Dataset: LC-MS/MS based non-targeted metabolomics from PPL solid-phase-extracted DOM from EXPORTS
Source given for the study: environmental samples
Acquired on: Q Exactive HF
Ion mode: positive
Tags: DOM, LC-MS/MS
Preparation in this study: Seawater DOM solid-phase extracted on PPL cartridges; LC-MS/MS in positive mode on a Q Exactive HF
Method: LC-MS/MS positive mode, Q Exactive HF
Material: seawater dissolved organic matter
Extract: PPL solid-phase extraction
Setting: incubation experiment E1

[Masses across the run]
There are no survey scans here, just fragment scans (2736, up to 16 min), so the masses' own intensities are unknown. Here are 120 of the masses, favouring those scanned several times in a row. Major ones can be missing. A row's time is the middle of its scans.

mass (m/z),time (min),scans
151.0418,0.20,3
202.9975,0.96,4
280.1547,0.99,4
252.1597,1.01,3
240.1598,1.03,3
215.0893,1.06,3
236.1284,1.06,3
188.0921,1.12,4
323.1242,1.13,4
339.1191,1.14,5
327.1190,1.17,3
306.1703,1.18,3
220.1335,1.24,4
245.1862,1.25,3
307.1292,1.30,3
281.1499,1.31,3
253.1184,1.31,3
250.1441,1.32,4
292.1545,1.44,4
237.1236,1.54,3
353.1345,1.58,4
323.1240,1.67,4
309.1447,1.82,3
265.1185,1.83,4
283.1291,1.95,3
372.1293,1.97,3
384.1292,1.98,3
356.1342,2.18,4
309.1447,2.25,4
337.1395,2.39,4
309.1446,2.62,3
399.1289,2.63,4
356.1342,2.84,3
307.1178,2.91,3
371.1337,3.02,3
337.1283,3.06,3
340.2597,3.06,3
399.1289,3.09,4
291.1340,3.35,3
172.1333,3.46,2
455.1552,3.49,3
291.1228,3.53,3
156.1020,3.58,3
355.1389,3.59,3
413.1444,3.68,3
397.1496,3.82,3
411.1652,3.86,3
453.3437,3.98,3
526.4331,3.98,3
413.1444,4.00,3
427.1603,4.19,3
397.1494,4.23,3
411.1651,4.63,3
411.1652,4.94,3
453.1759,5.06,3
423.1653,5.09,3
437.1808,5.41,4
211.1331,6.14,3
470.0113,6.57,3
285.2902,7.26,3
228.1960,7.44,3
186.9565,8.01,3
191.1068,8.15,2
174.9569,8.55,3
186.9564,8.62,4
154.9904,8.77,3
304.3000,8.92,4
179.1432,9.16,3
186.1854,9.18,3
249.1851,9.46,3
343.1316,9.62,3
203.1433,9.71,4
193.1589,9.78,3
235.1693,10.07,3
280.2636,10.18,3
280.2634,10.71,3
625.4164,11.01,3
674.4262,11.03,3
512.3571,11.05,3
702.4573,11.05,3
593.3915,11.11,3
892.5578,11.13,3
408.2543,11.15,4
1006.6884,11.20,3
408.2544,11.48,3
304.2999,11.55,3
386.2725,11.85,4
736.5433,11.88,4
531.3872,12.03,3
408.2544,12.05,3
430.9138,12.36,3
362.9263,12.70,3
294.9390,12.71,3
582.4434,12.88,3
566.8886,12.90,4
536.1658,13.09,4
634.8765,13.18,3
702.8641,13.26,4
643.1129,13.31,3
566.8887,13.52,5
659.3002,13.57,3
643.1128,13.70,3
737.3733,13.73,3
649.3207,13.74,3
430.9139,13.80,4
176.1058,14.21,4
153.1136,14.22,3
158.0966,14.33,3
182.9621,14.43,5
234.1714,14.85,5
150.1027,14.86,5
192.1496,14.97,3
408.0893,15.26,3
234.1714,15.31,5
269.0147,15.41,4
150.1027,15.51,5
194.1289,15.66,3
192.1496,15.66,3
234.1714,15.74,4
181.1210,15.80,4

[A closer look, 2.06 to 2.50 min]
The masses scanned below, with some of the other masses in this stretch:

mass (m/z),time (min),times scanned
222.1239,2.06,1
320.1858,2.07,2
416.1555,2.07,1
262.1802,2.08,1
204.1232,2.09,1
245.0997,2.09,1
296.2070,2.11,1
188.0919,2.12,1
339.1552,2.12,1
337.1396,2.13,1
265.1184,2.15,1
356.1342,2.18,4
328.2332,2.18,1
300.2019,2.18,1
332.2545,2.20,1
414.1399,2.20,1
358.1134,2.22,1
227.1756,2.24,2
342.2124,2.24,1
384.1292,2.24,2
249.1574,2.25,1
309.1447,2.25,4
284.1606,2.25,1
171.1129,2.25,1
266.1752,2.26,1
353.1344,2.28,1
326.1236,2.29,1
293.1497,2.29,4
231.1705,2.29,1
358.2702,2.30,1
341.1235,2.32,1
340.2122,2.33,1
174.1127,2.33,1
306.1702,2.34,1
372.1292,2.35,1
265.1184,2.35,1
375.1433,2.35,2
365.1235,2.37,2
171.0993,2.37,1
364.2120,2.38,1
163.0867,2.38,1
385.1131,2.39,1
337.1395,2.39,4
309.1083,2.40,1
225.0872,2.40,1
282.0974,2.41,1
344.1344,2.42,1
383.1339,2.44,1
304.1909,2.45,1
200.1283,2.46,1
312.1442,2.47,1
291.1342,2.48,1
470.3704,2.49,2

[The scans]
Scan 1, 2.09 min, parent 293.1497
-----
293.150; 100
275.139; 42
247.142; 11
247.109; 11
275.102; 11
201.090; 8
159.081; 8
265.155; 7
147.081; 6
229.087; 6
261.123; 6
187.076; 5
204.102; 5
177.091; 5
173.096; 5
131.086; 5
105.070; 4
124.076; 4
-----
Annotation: Likely formula C15H20N2O4 ([M+H]+, ion C15H21N2O4+).

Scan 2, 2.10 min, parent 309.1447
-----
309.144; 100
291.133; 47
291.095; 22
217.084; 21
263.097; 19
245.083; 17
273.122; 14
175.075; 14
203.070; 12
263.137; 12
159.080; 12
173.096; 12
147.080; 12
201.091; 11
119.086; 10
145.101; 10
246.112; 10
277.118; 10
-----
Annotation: Likely formula C15H20N2O5 ([M+H]+, ion C15H21N2O5+).
Annotated peaks: 309.144: C15H21N2O5+ precursor; 203.070: C12H11O3+; 201.091: C13H13O2+; 175.075: C11H11O2+; 173.096: C12H13O+; 159.080: C11H11O+; 147.080: C10H11O+; 145.101: C11H13+; 119.086: C9H11+

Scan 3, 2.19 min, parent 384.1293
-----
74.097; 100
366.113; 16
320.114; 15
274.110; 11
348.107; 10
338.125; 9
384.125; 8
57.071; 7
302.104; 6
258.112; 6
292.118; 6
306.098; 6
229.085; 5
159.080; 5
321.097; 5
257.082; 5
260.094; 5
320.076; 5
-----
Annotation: Tentative composition C17H22NO9+.
Annotated peaks: 338.125: C16H20NO7+; 321.097: C16H17O7+; 320.114: C16H18NO6+; 306.098: C15H16NO6+; 302.104: C16H16NO5+; 292.118: C15H18NO5+; 257.082: C15H13O4+; 159.080: C11H11O+; 74.097: C4H12N+; 57.071: C4H9+

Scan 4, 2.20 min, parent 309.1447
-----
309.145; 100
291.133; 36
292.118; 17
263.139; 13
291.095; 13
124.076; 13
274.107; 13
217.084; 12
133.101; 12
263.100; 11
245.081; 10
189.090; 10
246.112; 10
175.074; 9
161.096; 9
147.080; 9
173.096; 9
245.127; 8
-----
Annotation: Tentative composition C15H21N2O5+. This scan alone may not settle the call.
Annotated peaks: 309.145: C15H21N2O5+ precursor; 292.118: C15H18NO5+; 274.107: C15H16NO4+; 173.096: C12H13O+; 161.096: C11H13O+; 147.080: C10H11O+; 133.101: C10H13+; 124.076: C7H10NO+

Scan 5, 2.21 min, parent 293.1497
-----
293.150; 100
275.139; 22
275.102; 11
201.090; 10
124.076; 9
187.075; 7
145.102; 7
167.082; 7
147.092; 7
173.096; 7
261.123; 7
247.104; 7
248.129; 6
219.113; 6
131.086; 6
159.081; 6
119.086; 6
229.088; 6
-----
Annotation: Likely formula C15H20N2O4 ([M+H]+, ion C15H21N2O4+).
Annotated peaks: 293.150: C15H21N2O4+ precursor; 275.139: C15H19N2O3+; 261.123: C14H17N2O3+; 248.129: C14H18NO3+; 219.113: C12H15N2O2+; 187.075: C12H11O2+; 173.096: C12H13O+; 167.082: C8H11N2O2+; 159.081: C11H11O+; 147.092: C9H11N2+; 145.102: C11H13+; 131.086: C10H11+; 124.076: C7H10NO+; 119.086: C9H11+

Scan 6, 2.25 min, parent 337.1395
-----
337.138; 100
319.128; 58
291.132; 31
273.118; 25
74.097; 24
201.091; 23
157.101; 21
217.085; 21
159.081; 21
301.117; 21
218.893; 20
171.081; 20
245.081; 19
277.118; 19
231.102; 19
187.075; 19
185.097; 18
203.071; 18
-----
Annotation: Fragments with one fitting formula: 159.081 C11H11O+, 157.101 C12H13+, 74.097 C4H12N+.

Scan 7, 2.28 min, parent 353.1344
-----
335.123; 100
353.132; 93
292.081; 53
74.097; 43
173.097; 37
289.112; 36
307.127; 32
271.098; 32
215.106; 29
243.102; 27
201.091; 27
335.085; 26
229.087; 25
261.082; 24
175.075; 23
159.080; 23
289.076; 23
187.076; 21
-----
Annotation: Fragments with one fitting formula: 74.097 C4H12N+.

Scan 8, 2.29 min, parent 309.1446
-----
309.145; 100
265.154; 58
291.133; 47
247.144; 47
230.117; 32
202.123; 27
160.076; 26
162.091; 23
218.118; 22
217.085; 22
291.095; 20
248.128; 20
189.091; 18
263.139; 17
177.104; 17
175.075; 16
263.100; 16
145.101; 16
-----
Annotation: Composition C15H21N2O5+; not identified further.
Annotated peaks: 309.145: C15H21N2O5+ precursor; 248.128: C14H18NO3+; 247.144: C14H19N2O2+; 230.117: C14H16NO2+; 218.118: C13H16NO2+; 202.123: C13H16NO+; 189.091: C12H13O2+; 175.075: C11H11O2+; 162.091: C10H12NO+; 160.076: C10H10NO+; 145.101: C11H13+

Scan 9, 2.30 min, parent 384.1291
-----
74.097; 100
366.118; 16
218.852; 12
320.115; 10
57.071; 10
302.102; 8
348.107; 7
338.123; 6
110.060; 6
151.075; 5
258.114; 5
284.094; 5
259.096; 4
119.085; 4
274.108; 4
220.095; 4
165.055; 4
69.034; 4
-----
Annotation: Likely formula C17H21NO9 ([M+H]+, ion C17H22NO9+). This scan alone may not settle the call.
Annotated peaks: 320.115: C16H18NO6+; 274.108: C15H16NO4+; 258.114: C15H16NO3+; 165.055: C9H9O3+; 151.075: C9H11O2+; 119.085: C9H11+; 110.060: C6H8NO+; 74.097: C4H12N+; 69.034: C4H5O+; 57.071: C4H9+

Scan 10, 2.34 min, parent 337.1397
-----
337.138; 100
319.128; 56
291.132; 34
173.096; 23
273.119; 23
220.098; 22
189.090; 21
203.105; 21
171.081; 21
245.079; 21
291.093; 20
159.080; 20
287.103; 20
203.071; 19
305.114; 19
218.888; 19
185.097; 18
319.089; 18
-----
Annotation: Reads as metal adduct ion.

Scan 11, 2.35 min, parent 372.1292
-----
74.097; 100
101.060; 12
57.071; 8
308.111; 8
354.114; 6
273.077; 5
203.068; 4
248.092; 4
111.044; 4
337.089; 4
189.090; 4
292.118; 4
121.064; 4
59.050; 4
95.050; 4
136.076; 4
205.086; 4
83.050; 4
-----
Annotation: Tentative composition C16H22NO9+.
Annotated peaks: 292.118: C15H18NO5+; 273.077: C15H13O5+; 248.092: C13H14NO4+; 121.064: C8H9O+; 111.044: C6H7O2+; 101.060: C5H9O2+; 74.097: C4H12N+; 59.050: C3H7O+; 57.071: C4H9+

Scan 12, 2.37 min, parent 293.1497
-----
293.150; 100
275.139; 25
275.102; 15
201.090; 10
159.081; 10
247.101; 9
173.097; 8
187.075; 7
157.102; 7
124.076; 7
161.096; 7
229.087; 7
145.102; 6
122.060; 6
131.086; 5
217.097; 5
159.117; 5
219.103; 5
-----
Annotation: Likely formula C15H20N2O4 ([M+H]+, ion C15H21N2O4+). This scan alone may not settle the call.
Annotated peaks: 293.150: C15H21N2O4+ precursor; 275.139: C15H19N2O3+; 229.087: C14H13O3+; 219.103: C13H15O3+; 217.097: C12H13N2O2+; 173.097: C12H13O+; 161.096: C11H13O+; 159.117: C12H15+; 159.081: C11H11O+; 157.102: C12H13+; 145.102: C11H13+; 131.086: C10H11+; 124.076: C7H10NO+; 122.060: C7H8NO+

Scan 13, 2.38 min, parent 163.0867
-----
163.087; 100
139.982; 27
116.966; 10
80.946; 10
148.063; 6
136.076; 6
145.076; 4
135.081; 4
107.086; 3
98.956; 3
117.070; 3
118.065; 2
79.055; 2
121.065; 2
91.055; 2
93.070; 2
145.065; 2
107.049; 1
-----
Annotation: Tentative composition C9H11N2O+.

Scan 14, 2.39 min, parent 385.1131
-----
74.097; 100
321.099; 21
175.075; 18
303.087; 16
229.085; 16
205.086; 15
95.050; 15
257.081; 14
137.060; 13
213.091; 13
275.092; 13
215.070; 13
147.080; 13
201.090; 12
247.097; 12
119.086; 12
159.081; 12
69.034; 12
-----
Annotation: Likely formula C17H20O10 ([M+H]+, ion C17H21O10+).
Annotated peaks: 303.087: C16H15O6+; 275.092: C15H15O5+; 257.081: C15H13O4+; 247.097: C14H15O4+; 215.070: C13H11O3+; 213.091: C14H13O2+; 205.086: C12H13O3+; 175.075: C11H11O2+; 159.081: C11H11O+; 147.080: C10H11O+; 137.060: C8H9O2+; 119.086: C9H11+; 95.050: C6H7O+; 69.034: C4H5O+

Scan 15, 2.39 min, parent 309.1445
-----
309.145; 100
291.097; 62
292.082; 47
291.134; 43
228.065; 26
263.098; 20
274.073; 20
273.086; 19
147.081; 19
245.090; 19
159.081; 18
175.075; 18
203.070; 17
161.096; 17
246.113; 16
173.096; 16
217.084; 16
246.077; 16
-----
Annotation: Tentative composition C15H21N2O5+.
Annotated peaks: 309.145: C15H21N2O5+ precursor; 291.134: C15H19N2O4+; 246.113: C14H16NO3+; 246.077: C13H12NO4+; 228.065: C13H10NO3+; 175.075: C11H11O2+; 173.096: C12H13O+; 161.096: C11H13O+; 159.081: C11H11O+; 147.081: C10H11O+

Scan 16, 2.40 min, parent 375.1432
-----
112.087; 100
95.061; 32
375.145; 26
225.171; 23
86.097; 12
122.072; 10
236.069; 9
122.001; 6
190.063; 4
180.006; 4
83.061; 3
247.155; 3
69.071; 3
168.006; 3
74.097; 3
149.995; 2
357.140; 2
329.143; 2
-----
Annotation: Fragments with one fitting formula: 122.072 C6H8N3+, 112.087 C5H10N3+, 95.061 C5H7N2+, 86.097 C5H12N+.

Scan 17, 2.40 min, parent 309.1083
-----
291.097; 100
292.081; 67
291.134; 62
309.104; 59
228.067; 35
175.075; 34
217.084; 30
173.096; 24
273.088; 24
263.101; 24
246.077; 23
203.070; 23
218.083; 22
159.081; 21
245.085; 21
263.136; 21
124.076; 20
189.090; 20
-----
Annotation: Likely formula C14H16N2O6 ([M+H]+, ion C14H17N2O6+). This scan alone may not settle the call.
Annotated peaks: 273.088: C14H13N2O4+; 246.077: C13H12NO4+; 228.067: C13H10NO3+; 218.083: C12H12NO3+; 175.075: C11H11O2+; 173.096: C12H13O+; 159.081: C11H11O+; 124.076: C7H10NO+

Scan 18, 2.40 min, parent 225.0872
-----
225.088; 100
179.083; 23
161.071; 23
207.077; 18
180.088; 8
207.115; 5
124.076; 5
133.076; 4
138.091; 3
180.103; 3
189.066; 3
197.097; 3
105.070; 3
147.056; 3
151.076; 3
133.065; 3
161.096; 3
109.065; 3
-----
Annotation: Composition C10H13N2O4+; not identified further.
Possible structures for C10H12N2O4 [M+H]+ (probability): 3-[5-(2-carboxyethyl)pyrazin-2-yl]propanoic acid, O=C(O)CCc1cnc(CCC(=O)O)cn1 0.21; something else 0.79
Annotated peaks: 225.088: C10H13N2O4+ precursor; 207.077: C10H11N2O3+; 189.066: C10H9N2O2+; 179.083: C9H11N2O2+; 161.071: C9H9N2O+; 151.076: C9H11O2+; 147.056: C8H7N2O+; 138.091: C8H12NO+; 133.076: C8H9N2+; 133.065: C9H9O+; 124.076: C7H10NO+; 109.065: C7H9O+; 105.070: C8H9+

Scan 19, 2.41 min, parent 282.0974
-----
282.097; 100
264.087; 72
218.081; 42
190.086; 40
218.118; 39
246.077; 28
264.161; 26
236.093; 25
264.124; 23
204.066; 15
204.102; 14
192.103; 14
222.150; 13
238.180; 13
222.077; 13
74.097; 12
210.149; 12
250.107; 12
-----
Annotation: Likely formula C13H15NO6 ([M+H]+, ion C13H16NO6+).
Annotated peaks: 282.097: C13H16NO6+ precursor; 264.087: C13H14NO5+; 246.077: C13H12NO4+; 236.093: C12H14NO4+; 222.077: C11H12NO4+; 218.081: C12H12NO3+; 204.102: C12H14NO2+; 204.066: C11H10NO3+; 192.103: C11H14NO2+; 190.086: C11H12NO2+

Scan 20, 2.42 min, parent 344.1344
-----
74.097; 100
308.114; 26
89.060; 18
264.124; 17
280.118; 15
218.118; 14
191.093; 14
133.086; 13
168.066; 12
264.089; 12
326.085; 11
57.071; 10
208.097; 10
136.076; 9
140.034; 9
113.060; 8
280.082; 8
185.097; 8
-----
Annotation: Tentative composition C15H22NO8+.
Annotated peaks: 308.114: C15H18NO6+; 280.118: C14H18NO5+; 280.082: C13H14NO6+; 264.124: C14H18NO4+; 218.118: C13H16NO2+; 208.097: C11H14NO3+; 185.097: C13H13O+; 168.066: C8H10NO3+; 140.034: C6H6NO3+; 136.076: C8H10NO+; 133.086: C6H13O3+; 113.060: C6H9O2+; 89.060: C4H9O2+; 74.097: C4H12N+; 57.071: C4H9+

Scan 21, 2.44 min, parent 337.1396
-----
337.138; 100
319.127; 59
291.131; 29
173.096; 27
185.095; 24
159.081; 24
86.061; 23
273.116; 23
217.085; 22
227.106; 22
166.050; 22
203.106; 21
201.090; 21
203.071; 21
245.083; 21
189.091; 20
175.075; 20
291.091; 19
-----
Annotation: Fragments with one fitting formula: 86.061 C4H8NO+.

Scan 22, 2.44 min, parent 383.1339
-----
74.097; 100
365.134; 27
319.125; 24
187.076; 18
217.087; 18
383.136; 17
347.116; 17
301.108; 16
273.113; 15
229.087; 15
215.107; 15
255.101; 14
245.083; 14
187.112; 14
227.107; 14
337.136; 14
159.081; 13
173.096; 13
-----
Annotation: Likely formula C18H22O9 ([M+H]+, ion C18H23O9+).
Annotated peaks: 383.136: C18H23O9+ precursor; 301.108: C17H17O5+; 273.113: C16H17O4+; 229.087: C14H13O3+; 227.107: C15H15O2+; 217.087: C13H13O3+; 215.107: C14H15O2+; 187.112: C13H15O+; 187.076: C12H11O2+; 173.096: C12H13O+; 159.081: C11H11O+

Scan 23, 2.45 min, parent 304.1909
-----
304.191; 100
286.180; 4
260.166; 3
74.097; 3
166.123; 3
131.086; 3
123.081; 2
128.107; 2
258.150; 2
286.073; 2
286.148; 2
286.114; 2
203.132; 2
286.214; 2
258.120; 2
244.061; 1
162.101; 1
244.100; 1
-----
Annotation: Composition C18H26NO3+; not identified further.
Annotated peaks: 304.191: C18H26NO3+ precursor; 286.180: C18H24NO2+; 260.166: C16H22NO2+; 258.150: C16H20NO2+; 203.132: C13H17NO+•; 166.123: C10H16NO+; 131.086: C10H11+; 128.107: C7H14NO+; 123.081: C8H11O+; 74.097: C4H12N+

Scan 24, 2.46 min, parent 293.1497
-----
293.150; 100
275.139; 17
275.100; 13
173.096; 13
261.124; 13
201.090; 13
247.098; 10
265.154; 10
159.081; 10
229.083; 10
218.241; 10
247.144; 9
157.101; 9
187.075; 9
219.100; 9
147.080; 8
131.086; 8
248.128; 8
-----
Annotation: Composition C15H21N2O4+; not identified further.
Annotated peaks: 293.150: C15H21N2O4+ precursor; 261.124: C14H17N2O3+; 248.128: C14H18NO3+; 247.144: C14H19N2O2+; 173.096: C12H13O+; 159.081: C11H11O+; 157.101: C12H13+; 147.080: C10H11O+; 131.086: C10H11+

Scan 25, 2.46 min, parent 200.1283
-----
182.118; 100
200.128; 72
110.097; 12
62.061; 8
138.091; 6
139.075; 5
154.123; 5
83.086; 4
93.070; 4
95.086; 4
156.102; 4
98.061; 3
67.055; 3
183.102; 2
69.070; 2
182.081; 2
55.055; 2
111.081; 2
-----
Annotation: Composition C10H18NO3+; not identified further.
Annotated peaks: 200.128: C10H18NO3+ precursor; 182.118: C10H16NO2+; 154.123: C9H16NO+; 139.075: C8H11O2+; 138.091: C8H12NO+; 110.097: C7H12N+; 95.086: C7H11+; 93.070: C7H9+; 83.086: C6H11+; 62.061: C2H8NO+

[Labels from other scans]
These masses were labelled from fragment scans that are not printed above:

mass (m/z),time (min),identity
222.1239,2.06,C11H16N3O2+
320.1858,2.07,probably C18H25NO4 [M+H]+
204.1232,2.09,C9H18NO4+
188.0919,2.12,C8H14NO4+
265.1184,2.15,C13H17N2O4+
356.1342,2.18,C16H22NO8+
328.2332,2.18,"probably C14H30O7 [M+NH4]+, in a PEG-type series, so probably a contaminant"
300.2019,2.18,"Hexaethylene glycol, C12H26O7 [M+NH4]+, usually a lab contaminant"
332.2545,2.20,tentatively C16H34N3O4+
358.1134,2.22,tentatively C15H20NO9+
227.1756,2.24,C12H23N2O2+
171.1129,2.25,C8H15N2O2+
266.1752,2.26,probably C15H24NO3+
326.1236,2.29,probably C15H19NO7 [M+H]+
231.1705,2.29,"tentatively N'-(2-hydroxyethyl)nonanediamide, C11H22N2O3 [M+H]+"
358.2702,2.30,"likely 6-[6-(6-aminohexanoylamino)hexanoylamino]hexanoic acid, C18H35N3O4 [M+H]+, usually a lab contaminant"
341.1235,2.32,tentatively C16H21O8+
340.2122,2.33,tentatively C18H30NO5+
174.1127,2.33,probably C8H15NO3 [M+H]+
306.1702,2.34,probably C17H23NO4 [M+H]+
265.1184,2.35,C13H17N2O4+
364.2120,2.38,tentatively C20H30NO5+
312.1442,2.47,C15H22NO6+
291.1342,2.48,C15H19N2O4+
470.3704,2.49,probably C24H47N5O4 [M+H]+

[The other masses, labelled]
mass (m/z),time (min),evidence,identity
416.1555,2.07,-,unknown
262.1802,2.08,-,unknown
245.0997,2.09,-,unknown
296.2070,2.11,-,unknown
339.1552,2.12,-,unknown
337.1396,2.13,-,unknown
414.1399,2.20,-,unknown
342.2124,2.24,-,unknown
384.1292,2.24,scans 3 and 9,probably C17H21NO9 [M+H]+
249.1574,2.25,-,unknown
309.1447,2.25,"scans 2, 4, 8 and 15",probably C15H20N2O5 [M+H]+
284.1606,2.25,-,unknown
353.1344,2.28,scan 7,unknown
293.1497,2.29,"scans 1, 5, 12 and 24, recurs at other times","probably C15H20N2O4 [M+H]+ (perhaps background, or a peak's tail)"
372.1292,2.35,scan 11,tentatively C16H22NO9+
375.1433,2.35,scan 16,unknown
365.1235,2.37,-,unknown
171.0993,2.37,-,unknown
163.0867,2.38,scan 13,tentatively C9H11N2O+
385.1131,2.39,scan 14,probably C17H20O10 [M+H]+
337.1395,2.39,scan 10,probably a metal adduct ion
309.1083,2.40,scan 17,probably C14H16N2O6 [M+H]+
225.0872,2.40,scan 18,C10H13N2O4+
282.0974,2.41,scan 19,probably C13H15NO6 [M+H]+
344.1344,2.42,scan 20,tentatively C15H22NO8+
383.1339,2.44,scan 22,probably C18H22O9 [M+H]+
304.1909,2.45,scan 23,C18H26NO3+
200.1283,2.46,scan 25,C10H18NO3+